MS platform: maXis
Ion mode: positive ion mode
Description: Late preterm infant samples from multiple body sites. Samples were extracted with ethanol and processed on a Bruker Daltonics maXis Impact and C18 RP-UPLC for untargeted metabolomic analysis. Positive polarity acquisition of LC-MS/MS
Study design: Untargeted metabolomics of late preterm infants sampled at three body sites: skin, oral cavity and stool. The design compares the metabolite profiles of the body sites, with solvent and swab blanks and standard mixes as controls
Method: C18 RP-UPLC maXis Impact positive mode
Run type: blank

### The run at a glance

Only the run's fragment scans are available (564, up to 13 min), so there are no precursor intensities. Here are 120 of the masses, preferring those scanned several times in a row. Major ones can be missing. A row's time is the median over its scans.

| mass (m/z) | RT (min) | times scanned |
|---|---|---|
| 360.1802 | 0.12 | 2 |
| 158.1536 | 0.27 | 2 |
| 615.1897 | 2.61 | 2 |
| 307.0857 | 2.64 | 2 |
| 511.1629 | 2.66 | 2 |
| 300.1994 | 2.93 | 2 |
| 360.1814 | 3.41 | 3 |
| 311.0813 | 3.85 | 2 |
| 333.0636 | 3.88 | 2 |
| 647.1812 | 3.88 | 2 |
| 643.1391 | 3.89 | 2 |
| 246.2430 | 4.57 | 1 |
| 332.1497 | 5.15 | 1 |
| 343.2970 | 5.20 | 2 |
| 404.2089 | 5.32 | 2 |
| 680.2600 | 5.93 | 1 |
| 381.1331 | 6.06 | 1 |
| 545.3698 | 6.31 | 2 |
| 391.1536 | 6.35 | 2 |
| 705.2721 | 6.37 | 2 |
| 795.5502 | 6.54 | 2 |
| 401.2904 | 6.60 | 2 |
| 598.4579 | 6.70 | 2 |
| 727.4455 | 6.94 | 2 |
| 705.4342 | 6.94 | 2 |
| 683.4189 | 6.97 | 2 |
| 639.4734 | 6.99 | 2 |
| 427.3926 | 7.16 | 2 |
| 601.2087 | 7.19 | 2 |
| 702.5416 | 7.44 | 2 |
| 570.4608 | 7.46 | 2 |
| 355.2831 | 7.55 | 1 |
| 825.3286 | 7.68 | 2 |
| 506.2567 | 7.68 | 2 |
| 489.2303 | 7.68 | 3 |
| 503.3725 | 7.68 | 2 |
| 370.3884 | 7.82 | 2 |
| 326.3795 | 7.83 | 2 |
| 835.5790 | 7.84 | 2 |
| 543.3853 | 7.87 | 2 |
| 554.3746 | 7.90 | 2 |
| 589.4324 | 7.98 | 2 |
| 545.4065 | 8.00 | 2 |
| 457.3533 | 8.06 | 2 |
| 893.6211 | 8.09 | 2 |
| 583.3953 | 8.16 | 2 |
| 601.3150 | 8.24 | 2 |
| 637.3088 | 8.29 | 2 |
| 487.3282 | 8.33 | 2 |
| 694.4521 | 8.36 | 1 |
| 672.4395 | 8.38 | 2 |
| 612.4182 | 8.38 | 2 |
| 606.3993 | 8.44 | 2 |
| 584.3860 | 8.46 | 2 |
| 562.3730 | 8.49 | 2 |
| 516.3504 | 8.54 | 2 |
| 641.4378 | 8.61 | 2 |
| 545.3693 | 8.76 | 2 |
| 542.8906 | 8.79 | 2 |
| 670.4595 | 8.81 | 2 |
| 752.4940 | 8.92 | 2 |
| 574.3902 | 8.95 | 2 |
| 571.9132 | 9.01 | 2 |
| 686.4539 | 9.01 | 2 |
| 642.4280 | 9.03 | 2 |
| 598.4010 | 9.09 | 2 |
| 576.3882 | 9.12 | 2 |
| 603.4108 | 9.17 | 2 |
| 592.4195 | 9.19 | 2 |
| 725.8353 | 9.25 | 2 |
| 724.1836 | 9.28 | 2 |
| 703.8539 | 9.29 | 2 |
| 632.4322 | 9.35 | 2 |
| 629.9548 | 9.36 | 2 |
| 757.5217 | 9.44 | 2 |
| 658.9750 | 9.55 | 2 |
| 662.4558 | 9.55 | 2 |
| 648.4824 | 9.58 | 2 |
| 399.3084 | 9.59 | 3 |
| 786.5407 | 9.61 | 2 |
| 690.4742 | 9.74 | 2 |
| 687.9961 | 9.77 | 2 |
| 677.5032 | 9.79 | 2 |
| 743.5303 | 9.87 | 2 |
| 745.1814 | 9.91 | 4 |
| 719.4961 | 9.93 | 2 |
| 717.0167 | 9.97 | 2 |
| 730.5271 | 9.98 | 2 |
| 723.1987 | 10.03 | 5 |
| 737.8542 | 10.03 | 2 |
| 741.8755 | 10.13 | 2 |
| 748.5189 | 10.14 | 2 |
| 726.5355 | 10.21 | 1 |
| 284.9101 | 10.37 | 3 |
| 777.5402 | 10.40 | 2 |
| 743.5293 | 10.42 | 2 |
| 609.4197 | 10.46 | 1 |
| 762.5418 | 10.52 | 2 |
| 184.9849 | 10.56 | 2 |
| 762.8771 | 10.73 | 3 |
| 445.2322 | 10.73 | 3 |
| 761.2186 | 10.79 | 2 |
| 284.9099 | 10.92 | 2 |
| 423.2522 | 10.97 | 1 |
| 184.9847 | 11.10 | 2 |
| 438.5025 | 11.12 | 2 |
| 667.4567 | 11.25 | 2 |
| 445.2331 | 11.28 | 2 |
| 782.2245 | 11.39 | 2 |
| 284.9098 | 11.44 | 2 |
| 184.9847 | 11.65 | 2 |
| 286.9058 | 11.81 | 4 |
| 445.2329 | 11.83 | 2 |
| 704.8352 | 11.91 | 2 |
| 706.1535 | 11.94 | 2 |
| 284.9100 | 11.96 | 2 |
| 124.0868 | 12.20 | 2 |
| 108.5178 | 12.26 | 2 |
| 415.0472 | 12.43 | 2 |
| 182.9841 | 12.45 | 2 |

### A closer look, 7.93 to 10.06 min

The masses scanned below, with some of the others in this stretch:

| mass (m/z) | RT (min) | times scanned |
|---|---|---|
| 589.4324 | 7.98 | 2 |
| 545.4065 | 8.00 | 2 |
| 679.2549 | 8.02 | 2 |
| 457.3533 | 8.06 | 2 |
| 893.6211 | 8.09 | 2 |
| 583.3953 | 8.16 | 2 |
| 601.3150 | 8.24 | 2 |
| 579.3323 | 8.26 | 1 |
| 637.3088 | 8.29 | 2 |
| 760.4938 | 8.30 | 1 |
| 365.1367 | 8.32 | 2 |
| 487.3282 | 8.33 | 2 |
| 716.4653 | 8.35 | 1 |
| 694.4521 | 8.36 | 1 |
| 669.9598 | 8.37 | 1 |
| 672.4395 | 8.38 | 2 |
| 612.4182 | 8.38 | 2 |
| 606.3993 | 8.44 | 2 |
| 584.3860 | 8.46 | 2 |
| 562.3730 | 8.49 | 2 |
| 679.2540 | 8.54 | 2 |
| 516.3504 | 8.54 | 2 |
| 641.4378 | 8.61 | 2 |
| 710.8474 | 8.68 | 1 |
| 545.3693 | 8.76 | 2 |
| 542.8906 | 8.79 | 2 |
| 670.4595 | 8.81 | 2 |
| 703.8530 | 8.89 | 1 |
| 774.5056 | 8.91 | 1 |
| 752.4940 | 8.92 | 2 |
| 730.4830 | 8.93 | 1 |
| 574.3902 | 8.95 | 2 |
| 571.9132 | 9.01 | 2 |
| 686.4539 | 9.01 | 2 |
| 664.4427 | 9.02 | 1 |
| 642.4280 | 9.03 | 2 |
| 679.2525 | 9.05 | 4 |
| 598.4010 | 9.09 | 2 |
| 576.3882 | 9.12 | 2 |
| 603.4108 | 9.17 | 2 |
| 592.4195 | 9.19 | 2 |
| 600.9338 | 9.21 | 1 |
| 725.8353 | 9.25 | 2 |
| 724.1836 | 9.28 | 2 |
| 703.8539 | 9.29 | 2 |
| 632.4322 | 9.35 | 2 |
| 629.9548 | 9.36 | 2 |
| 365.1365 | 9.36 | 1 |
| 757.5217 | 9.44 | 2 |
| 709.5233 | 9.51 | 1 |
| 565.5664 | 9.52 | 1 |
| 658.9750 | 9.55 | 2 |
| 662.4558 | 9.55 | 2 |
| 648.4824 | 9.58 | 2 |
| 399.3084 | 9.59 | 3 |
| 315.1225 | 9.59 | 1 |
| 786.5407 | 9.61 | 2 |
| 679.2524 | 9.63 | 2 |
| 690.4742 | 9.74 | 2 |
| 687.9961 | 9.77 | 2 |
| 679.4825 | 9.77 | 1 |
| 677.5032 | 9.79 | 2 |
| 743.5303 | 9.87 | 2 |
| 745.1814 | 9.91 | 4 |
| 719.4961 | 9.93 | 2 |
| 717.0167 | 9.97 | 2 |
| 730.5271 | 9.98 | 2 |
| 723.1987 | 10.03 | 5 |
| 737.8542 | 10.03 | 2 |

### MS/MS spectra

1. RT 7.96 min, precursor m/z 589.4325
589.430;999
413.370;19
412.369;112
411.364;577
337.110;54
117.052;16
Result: C30H62NaO9+; most likely C30H62O9 as [M+Na]+. No structure assigned. Another ion of the same compound would help confirm this. (p = 0.73)

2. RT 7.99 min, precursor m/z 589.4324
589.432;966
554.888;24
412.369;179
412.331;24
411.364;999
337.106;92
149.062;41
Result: C30H62NaO9+; most likely C30H62O9 as [M+Na]+. No structure assigned. Another ion of the same compound would help confirm this. (p = 0.76)

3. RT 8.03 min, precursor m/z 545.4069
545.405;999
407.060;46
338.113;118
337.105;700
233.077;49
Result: Best ion formula, uncertain: C28H58NaO8+. Another ion of the same compound would help confirm this.

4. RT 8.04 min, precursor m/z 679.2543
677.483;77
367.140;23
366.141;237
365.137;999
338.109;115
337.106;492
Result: Ranked ion formulas (unconfirmed): C40H39O10+, score 0.14.

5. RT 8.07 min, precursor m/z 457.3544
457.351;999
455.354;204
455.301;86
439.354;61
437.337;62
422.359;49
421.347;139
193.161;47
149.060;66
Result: Best ion formula, uncertain: C30H47O3+. What was isolated is the M+2 isotope of that ion.

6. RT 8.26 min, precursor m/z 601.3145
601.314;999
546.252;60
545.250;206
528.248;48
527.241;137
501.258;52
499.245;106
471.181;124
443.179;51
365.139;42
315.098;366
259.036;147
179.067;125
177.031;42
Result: C28H51NaO10P+; most likely C28H51O10P as [M+Na]+. No structure assigned. A better scan would help confirm this. (p = 0.77).
Peak formulas, by exact mass: m/z 179.067 C8H12NaO3+ | m/z 443.179 C19H33NaO8P+ | m/z 471.181 C20H33NaO9P+ | m/z 527.241 C24H41NaO9P+ (loss of C4H10O) | m/z 545.250 C24H43NaO10P+ (loss of C4H8) | m/z 601.314 C28H51NaO10P+ (precursor)

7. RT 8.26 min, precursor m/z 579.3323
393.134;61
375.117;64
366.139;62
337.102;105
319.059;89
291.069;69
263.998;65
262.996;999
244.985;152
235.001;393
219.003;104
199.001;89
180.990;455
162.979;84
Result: Appears at about the same time as scan 6, and together they fit one molecule, C28H51O10P, as [M+Na]+ there and [M+H]+ here. So this ion is probably C28H52O10P+.
Peak formulas, by exact mass: m/z 162.979 C4H4O5P+ | m/z 180.990 C4H6O6P+ | m/z 244.985 C8H6O7P+ | m/z 337.102 C13H22O8P+ | m/z 393.134 C16H26O9P+
Ranked candidates for C28H51O10P [M+H]+: CCCCOC(=O)CC(C(=O)OCCCC)P(=O)(OCCCC)C(CC(=O)OCCCC)C(=O)OCCCC (in silico): 0.13 | none of these: 0.87

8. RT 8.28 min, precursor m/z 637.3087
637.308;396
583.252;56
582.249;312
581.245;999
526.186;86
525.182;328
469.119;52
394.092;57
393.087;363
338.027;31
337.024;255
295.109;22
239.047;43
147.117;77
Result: Ranked ion formulas (unconfirmed): C29H49O15+, score 0.44. Precursor loses C4H8 to 581.245.

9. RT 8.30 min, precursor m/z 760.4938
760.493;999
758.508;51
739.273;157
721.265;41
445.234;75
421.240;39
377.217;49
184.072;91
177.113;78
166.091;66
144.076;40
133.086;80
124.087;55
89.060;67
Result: Level 4: C43H71NO8P+.
Peak formulas, by exact mass: m/z 184.072 C5H15NO4P+ | m/z 445.234 C22H38O7P+ | m/z 760.493 C43H71NO8P+ (precursor)

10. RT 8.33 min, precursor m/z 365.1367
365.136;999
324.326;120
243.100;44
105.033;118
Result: C20H22NaO5+; most likely C20H22O5 as [M+Na]+. No structure assigned. A better scan would help confirm this. (p = 0.71)

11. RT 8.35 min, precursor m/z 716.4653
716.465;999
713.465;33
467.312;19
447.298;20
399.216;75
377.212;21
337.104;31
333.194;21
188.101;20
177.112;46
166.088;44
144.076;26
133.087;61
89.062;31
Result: Best ion formula, uncertain: C34H70NO12S+. A better scan would help confirm this. (p = 0.67).
Peak formulas, by exact mass: m/z 89.062 C4H9O2+ | m/z 133.087 C6H13O3+ | m/z 166.088 C9H12NO2+ | m/z 177.112 C8H17O4+ | m/z 333.194 C16H29O7+ | m/z 447.298 C23H43O8+ | m/z 716.465 C34H70NO12S+ (precursor)

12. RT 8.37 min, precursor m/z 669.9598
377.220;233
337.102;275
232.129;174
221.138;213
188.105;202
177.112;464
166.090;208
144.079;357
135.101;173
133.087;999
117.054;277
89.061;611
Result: Fragments with one fitting formula: 135.101 C6H15O3+, 117.054 C5H9O3+, 89.061 C4H9O2+. Commonly read as 89.061 (polyethylene glycol unit), though other structures fit.

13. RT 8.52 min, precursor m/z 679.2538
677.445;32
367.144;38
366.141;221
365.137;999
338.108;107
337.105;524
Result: Ranked ion formulas (unconfirmed): C40H39O10+, score 0.17.

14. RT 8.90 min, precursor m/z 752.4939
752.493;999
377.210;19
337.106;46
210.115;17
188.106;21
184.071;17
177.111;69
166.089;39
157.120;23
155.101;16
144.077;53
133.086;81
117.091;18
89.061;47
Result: Fragments with one fitting formula: 89.061 C4H9O2+. Commonly read as 89.061 (polyethylene glycol unit), though other structures fit.

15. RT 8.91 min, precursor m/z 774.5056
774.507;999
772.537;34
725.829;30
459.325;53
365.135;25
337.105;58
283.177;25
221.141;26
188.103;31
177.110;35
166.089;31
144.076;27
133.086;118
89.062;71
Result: Fragments with one fitting formula: 89.062 C4H9O2+. Commonly read as 89.062 (polyethylene glycol unit), though other structures fit.

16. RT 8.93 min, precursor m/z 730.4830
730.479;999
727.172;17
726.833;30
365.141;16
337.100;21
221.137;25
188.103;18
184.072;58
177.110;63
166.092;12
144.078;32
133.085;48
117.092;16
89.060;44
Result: Fragments with one fitting formula: 89.060 C4H9O2+. Commonly read as 89.060 (polyethylene glycol unit), though other structures fit.

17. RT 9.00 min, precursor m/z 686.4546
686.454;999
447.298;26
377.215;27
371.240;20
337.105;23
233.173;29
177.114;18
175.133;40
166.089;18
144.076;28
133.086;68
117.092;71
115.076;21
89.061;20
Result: Fragments with one fitting formula: 89.061 C4H9O2+. Commonly read as 89.061 (polyethylene glycol unit), though other structures fit.

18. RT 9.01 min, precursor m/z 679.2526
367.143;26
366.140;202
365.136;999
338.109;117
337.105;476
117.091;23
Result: Ranked ion formulas (unconfirmed): C40H39O10+, score 0.13.

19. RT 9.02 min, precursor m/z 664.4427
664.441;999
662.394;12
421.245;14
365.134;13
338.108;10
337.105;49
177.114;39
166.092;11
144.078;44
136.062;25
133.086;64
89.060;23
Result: Ranked ion formulas (unconfirmed): C37H62NO9+, score 0.13. Fragments with one fitting formula: 89.060 C4H9O2+. Commonly read as 89.060 (polyethylene glycol unit), though other structures fit.

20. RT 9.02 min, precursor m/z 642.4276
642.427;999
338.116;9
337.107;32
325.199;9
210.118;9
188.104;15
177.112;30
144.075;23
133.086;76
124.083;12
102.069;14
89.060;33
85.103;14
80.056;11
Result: Fragments with one fitting formula: 89.060 C4H9O2+, 85.103 C6H13+. Commonly read as 89.060 (polyethylene glycol unit), though other structures fit.

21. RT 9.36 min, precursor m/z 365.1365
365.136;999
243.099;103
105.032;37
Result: Best ion formula, uncertain: C20H22NaO5+. (p = 0.63).
Ranked candidates for C20H22O5 [M+Na]+: Di(propylene glycol) dibenzoate, CC(COCC(C)OC(=O)c1ccccc1)OC(=O)c1ccccc1: 0.29 | 2-(2-benzoyloxypropoxy)propyl benzoate, CC(COC(=O)c1ccccc1)OCC(C)OC(=O)c1ccccc1: 0.09 | 3-(3-benzoyloxypropoxy)propyl benzoate, O=C(OCCCOCCCOC(=O)c1ccccc1)c1ccccc1: 0.06 | [2-(benzoyloxymethyl)-2-(hydroxymethyl)butyl] benzoate, CCC(CO)(COC(=O)c1ccccc1)COC(=O)c1ccccc1: 0.05 | none of these: 0.51

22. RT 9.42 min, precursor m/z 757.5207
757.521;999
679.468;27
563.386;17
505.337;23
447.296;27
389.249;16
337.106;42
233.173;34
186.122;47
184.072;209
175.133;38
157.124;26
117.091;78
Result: Best ion formula, uncertain: C42H75N2NaO6P+. Another ion of the same compound would help confirm this. (p = 0.73).
Peak formulas, by exact mass: m/z 117.091 C6H13O2+ | m/z 157.124 C9H17O2+ | m/z 175.133 C9H19O3+ | m/z 757.521 C42H75N2NaO6P+ (precursor)

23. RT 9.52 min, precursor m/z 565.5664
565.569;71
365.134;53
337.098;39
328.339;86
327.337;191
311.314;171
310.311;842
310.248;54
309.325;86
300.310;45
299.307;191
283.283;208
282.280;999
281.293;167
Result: [M+H]+ of C36H72N2O2; probably N-[2-(hexadecanoylamino)ethyl]octadecanamide, CCCCCCCCCCCCCCCCCC(=O)NCCNC(=O)CCCCCCCCCCCCCCC or a near isomer. (p = 0.73). Likely class: Fatty Acyls.
Peak formulas, by exact mass: m/z 281.293 C18H37N2+ | m/z 282.280 C18H36NO+ | m/z 299.307 C18H39N2O+ | m/z 309.325 C20H41N2+ | m/z 310.311 C20H40NO+ | m/z 327.337 C20H43N2O+ | m/z 565.569 C36H73N2O2+ (precursor)

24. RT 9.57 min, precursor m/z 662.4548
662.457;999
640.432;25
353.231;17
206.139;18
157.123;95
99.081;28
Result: Ranked ion formulas (unconfirmed): C38H65NO6P+, score 0.09.

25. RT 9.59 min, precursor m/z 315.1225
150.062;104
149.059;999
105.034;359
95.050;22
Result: [M+H]+ of C18H18O5; probably Diethylene glycol dibenzoate, O=C(OCCOCCOC(=O)c1ccccc1)c1ccccc1 or a near isomer. (p = 0.89).
Peak formulas, by exact mass: m/z 105.034 C7H5O+ | m/z 149.059 C9H9O2+
Ranked candidates for C18H18O5 [M+H]+: Diethylene glycol dibenzoate, O=C(OCCOCCOC(=O)c1ccccc1)c1ccccc1: 0.42 | none of these: 0.58

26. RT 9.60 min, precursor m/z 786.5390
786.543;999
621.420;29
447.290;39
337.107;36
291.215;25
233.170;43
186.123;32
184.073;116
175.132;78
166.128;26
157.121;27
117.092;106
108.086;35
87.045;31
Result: Best ion formula, uncertain: C44H78NNaO7P+. Another ion of the same compound would help confirm this. (p = 0.79).
Peak formulas, by exact mass: m/z 87.045 C4H7O2+ | m/z 117.092 C6H13O2+ | m/z 157.121 C9H17O2+ | m/z 175.132 C9H19O3+ | m/z 786.543 C44H78NNaO7P+ (precursor)

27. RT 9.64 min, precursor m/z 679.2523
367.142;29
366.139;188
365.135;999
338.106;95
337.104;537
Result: Ranked ion formulas (unconfirmed): C40H39O10+, score 0.13.

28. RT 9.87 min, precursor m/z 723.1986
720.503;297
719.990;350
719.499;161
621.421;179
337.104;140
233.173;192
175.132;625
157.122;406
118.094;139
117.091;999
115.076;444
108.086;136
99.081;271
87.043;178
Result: Ranked ion formulas (unconfirmed): C29H39O21+, score 0.35. Fragments with one fitting formula: 87.043 C4H7O2+.

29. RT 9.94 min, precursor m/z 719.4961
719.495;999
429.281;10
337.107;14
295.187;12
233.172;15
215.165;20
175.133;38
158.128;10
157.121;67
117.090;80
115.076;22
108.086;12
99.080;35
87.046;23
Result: Best ion formula, uncertain: C36H72NaO12+. (p = 0.53).
Peak formulas, by exact mass: m/z 87.046 C4H7O2+ | m/z 99.080 C6H11O+ | m/z 115.076 C6H11O2+ | m/z 117.090 C6H13O2+ | m/z 157.121 C9H17O2+ | m/z 175.133 C9H19O3+ | m/z 215.165 C12H23O3+ | m/z 295.187 C15H28NaO4+ | m/z 429.281 C21H42NaO7+ | m/z 719.495 C36H72NaO12+ (precursor)
Ranked candidates for C36H72O12 [M+Na]+: C=CCOCC(C)OCC(C)OCC(C)OCC(C)OCC(C)OCC(C)OCC(C)OCC(C)OCC(C)OCC(C)OCC(C)O (in silico): 0.11 | none of these: 0.89

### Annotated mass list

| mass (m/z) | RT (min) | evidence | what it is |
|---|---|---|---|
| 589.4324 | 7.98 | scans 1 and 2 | probably C30H62O9 [M+Na]+ |
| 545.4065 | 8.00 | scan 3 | tentatively C28H58NaO8+ |
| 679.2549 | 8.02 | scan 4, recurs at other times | not assigned (perhaps background, or a peak's tail) |
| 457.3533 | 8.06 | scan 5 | perhaps an isotope peak of C30H47O3+ |
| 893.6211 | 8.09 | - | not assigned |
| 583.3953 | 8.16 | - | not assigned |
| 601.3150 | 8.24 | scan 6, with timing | probably [M+Na]+ of the molecule that gives 579.3323 (C28H51O10P) |
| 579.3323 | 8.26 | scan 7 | probably C28H51O10P [M+H]+ |
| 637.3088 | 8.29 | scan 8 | not assigned |
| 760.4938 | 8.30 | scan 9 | C43H71NO8P+, in a PEG-type series, so probably a contaminant |
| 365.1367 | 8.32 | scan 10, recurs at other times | probably C20H22O5 [M+Na]+ (perhaps background, or a peak's tail) |
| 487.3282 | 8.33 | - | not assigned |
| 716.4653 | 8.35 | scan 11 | tentatively C34H70NO12S+, in a PEG-type series, so probably a contaminant |
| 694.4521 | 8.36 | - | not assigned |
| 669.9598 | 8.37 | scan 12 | not assigned |
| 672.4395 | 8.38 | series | likely an ethoxylated polymer, in a series with steps of C2H4O |
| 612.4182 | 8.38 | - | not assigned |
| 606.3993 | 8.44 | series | likely an ethoxylated polymer, in a series with steps of C2H4O |
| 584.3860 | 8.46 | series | likely an ethoxylated polymer, in a series with steps of C2H4O |
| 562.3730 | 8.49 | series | likely an ethoxylated polymer, in a series with steps of C2H4O |
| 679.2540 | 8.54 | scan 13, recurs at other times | not assigned (perhaps background, or a peak's tail) |
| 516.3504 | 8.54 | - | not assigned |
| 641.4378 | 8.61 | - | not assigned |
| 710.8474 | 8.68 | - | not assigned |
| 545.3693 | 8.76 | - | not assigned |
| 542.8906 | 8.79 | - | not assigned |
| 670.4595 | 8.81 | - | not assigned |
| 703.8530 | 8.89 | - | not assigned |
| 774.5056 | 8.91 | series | likely an ethoxylated polymer, in a series with steps of C2H4O |
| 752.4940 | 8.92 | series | likely an ethoxylated polymer, in a series with steps of C2H4O |
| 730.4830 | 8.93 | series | likely an ethoxylated polymer, in a series with steps of C2H4O |
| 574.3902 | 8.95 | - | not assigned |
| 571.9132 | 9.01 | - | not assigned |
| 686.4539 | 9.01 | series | likely an ethoxylated polymer, in a series with steps of C2H4O |
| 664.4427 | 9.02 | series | likely an ethoxylated polymer, in a series with steps of C2H4O |
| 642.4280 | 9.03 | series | likely an ethoxylated polymer, in a series with steps of C2H4O |
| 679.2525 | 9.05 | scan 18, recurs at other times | not assigned (perhaps background, or a peak's tail) |
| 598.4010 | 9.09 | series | likely an ethoxylated polymer, in a series with steps of C2H4O |
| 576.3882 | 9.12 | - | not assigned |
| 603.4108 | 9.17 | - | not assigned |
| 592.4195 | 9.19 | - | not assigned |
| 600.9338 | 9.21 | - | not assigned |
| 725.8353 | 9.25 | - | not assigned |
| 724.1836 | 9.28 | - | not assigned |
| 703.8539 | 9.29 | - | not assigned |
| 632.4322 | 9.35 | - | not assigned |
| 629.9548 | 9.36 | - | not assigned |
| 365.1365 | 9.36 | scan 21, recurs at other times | tentatively C20H22NaO5+ (perhaps background, or a peak's tail) |
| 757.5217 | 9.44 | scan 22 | tentatively C42H75N2NaO6P+ |
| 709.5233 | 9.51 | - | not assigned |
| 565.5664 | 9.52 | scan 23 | likely N-[2-(hexadecanoylamino)ethyl]octadecanamide or an isomer, C36H72N2O2 [M+H]+, usually a lab contaminant |
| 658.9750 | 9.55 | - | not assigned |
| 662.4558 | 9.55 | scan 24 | not assigned |
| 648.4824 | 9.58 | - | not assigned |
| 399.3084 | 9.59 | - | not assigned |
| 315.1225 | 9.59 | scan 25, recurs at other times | likely Diethylene glycol dibenzoate or an isomer, C18H18O5 [M+H]+, usually a lab contaminant (perhaps background, or a peak's tail) |
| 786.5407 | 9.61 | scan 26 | tentatively C44H78NNaO7P+ |
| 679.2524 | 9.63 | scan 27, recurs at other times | not assigned (perhaps background, or a peak's tail) |
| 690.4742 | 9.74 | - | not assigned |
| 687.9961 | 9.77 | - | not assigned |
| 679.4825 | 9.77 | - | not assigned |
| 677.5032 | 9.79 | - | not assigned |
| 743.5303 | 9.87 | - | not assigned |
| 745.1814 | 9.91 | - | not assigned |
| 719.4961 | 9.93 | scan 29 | tentatively C36H72NaO12+ |
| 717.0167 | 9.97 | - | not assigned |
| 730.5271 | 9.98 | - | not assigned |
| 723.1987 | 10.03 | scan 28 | not assigned |
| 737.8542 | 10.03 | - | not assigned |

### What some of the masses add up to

- At 8.26 min, 2 masses probably come from one molecule, C28H51O10P: 579.3323 [M+H]+ and 601.3150 [M+Na]+.